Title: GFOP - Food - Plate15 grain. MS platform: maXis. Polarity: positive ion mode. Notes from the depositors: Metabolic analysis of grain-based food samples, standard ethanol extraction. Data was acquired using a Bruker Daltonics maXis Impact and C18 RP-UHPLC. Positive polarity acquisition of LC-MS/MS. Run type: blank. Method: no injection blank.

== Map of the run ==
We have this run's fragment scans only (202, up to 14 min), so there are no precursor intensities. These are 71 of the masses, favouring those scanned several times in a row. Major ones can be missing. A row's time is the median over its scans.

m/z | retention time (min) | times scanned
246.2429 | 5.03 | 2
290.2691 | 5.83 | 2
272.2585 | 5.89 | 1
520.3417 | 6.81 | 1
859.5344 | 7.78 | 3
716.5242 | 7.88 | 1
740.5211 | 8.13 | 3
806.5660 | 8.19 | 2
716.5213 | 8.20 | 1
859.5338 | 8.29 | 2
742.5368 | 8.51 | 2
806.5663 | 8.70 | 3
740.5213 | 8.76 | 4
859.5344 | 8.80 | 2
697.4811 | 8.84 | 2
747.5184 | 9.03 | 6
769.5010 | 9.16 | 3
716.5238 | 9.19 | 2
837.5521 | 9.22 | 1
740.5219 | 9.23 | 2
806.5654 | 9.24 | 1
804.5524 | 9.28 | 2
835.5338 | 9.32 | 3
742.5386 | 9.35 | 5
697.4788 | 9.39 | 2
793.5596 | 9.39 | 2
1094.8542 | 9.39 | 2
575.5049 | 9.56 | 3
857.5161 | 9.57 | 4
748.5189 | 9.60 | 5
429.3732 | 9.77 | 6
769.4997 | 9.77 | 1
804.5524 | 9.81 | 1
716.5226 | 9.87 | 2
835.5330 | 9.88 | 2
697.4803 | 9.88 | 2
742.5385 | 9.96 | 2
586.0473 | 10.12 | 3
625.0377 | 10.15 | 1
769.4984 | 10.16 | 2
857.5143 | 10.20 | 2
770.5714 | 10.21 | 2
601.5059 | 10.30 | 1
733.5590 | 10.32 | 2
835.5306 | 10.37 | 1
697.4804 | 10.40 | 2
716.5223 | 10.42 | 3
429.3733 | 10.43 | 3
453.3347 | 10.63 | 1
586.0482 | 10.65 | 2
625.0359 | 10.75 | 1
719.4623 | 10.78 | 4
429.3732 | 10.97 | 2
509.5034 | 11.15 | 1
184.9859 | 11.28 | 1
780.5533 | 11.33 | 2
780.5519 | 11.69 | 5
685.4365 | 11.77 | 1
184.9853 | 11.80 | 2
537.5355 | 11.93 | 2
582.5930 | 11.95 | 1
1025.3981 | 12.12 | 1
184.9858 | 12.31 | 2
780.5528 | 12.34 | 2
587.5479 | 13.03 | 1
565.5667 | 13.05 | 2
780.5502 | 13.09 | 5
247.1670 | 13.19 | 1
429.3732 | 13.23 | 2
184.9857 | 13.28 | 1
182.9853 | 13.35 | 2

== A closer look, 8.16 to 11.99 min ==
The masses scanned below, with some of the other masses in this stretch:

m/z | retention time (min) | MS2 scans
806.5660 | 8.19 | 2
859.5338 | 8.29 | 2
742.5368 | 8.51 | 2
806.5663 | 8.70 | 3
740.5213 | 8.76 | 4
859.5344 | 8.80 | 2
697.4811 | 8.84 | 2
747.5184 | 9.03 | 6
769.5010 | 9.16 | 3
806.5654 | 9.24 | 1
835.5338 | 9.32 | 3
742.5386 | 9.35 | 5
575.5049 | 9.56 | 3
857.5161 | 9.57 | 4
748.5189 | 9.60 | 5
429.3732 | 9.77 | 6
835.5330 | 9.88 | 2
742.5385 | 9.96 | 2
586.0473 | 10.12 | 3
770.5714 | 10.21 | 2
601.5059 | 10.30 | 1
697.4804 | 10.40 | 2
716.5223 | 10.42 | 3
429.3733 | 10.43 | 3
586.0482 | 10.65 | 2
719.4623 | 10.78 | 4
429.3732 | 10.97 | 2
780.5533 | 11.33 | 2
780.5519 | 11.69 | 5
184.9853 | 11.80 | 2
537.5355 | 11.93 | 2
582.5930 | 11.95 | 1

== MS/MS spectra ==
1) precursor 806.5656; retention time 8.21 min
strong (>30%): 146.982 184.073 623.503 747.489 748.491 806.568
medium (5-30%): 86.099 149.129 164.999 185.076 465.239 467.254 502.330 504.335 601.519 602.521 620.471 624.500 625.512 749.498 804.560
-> Best ion formula, uncertain: C44H82NNaO8P+. Class: Glycerophospholipids.
Peak formulas, by exact mass:
- m/z 146.982 C2H5NaO4P+
- m/z 465.239 C23H39NaO6P+
- m/z 502.330 C26H49NO6P+
- m/z 747.489 C41H73NaO8P+
- m/z 806.568 C44H82NNaO8P+ (precursor)

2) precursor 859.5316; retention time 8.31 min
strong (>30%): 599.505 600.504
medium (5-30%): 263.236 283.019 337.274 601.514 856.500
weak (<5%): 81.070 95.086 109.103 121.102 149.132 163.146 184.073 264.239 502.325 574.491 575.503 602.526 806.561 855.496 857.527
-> A weak lead: PI 36:4, C45H79O13P, [M+H]+.
Peak formulas, by exact mass:
- m/z 121.102 C9H13+
- m/z 263.236 C18H31O+
- m/z 337.274 C21H37O3+
- m/z 599.505 C39H67O4+

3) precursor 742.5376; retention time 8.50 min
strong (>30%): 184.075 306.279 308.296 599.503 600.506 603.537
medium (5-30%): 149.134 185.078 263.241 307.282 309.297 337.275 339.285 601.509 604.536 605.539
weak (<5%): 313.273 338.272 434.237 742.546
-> Best ion formula, uncertain: C41H77NO8P+. Class: Glycerophospholipids.
Peak formulas, by exact mass:
- m/z 306.279 C20H36NO+
- m/z 313.273 C19H37O3+
- m/z 337.275 C21H37O3+
- m/z 599.503 C39H67O4+
- m/z 603.537 C39H71O4+
- m/z 742.546 C41H77NO8P+ (precursor)

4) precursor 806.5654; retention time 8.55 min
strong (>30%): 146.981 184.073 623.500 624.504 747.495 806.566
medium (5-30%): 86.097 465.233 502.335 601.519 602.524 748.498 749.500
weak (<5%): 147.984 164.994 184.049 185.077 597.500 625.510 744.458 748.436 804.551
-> Best ion formula, uncertain: C44H82NNaO8P+. Class: Glycerophospholipids.
Peak formulas, by exact mass:
- m/z 86.097 C5H12N+
- m/z 146.981 C2H5NaO4P+
- m/z 747.495 C41H73NaO8P+
- m/z 806.566 C44H82NNaO8P+ (precursor)

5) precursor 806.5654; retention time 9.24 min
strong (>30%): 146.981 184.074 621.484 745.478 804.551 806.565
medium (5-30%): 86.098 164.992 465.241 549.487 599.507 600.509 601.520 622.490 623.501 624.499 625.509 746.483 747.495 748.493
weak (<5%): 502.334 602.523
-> Best ion formula, uncertain: C46H81NO8P+. A better scan would help confirm this.

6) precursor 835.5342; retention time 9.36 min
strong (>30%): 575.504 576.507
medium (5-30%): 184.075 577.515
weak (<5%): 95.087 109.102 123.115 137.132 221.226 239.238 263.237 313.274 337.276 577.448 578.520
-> A weak lead: PI 34:2, C43H79O13P, [M+H]+.
Peak formulas, by exact mass:
- m/z 239.238 C16H31O+
- m/z 263.237 C18H31O+
- m/z 575.504 C37H67O4+

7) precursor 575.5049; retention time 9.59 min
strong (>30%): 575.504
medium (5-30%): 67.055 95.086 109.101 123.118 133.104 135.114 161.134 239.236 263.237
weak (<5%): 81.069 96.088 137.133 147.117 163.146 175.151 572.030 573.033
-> Best ion formula, uncertain: C37H67O4+. This spectrum alone may not be enough to confirm it.
Peak formulas, by exact mass:
- m/z 67.055 C5H7+
- m/z 81.069 C6H9+
- m/z 95.086 C7H11+
- m/z 109.101 C8H13+
- m/z 137.133 C10H17+
- m/z 147.117 C11H15+
- m/z 239.236 C16H31O+
- m/z 263.237 C18H31O+
- m/z 575.504 C37H67O4+ (precursor)

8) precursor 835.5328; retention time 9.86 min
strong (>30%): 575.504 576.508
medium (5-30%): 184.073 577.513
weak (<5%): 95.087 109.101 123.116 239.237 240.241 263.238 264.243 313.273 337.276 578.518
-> A weak lead: PI 34:2, C43H79O13P, [M+H]+.
Peak formulas, by exact mass:
- m/z 239.237 C16H31O+
- m/z 575.504 C37H67O4+

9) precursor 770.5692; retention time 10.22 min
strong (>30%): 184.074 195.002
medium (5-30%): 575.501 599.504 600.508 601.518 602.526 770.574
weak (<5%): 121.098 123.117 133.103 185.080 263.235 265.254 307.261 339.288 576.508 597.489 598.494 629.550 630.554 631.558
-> Best ion formula, uncertain: C43H81NO8P+. A better scan would help confirm this.
Peak formulas, by exact mass:
- m/z 575.501 C37H67O4+
- m/z 599.504 C39H67O4+
- m/z 601.518 C39H69O4+
- m/z 770.574 C43H81NO8P+ (precursor)

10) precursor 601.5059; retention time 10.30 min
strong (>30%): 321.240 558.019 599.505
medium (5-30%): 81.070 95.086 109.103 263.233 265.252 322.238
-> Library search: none. No confident formula.

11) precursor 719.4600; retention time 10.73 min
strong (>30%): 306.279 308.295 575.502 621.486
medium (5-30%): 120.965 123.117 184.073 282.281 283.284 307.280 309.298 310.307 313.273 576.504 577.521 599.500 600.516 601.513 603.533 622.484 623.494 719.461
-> Best ion formula, uncertain: C39H69NaO8P+.

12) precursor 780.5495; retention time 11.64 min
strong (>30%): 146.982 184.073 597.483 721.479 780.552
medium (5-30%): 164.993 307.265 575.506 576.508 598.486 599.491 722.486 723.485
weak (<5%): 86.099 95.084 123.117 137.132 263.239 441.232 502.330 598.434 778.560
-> Ion C42H80NNaO8P+, likely [M+Na]+ of C42H80NO8P; structure open. Class: Glycerophospholipids.
Peak formulas, by exact mass:
- m/z 123.117 C9H15+
- m/z 137.132 C10H17+
- m/z 146.982 C2H5NaO4P+
- m/z 502.330 C26H49NO6P+
- m/z 721.479 C39H71NaO8P+
- m/z 722.486 C39H72NaO8P+•
- m/z 780.552 C42H80NNaO8P+ (precursor)

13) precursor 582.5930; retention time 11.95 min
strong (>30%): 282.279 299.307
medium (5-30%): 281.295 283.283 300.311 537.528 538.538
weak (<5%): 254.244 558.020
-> Likely N-[2-(hexadecanoylamino)ethyl]octadecanamide, CCCCCCCCCCCCCCCCCC(=O)NCCNC(=O)CCCCCCCCCCCCCCC or a close isomer (C36H72N2O2, [M+NH4]+).
Peak formulas, by exact mass:
- m/z 281.295 C18H37N2+
- m/z 282.279 C18H36NO+
- m/z 299.307 C18H39N2O+

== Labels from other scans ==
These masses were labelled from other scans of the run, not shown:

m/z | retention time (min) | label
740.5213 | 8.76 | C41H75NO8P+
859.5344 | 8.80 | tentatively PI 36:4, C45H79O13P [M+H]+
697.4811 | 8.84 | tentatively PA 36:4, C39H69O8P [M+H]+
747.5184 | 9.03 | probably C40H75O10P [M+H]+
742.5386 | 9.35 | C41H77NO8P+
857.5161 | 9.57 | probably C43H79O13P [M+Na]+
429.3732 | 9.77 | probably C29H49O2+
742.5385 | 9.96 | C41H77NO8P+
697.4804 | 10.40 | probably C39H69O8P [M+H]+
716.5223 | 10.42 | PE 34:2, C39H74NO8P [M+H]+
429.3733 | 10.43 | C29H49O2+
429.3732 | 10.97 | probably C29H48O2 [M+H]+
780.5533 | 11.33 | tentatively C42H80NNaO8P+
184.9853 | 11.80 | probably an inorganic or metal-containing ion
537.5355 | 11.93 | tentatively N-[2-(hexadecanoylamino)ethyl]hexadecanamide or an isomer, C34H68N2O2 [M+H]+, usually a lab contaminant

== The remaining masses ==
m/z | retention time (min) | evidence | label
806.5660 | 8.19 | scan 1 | tentatively C44H82NNaO8P+
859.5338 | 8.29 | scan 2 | tentatively PI 36:4, C45H79O13P [M+H]+
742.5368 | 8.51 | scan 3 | tentatively C41H77NO8P+
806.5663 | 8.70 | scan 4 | tentatively C44H82NNaO8P+
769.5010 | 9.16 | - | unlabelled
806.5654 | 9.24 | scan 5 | tentatively C46H81NO8P+
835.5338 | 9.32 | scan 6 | tentatively PI 34:2, C43H79O13P [M+H]+
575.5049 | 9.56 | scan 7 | tentatively C37H67O4+
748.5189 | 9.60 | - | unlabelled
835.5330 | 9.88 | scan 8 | tentatively PI 34:2, C43H79O13P [M+H]+
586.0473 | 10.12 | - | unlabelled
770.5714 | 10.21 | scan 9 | tentatively C43H81NO8P+
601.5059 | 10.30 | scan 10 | unlabelled
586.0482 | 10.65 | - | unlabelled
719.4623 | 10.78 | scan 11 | tentatively C39H69NaO8P+
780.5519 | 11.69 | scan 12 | probably C42H80NO8P [M+Na]+
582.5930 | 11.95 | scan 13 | likely N-[2-(hexadecanoylamino)ethyl]octadecanamide or an isomer, C36H72N2O2 [M+NH4]+, usually a lab contaminant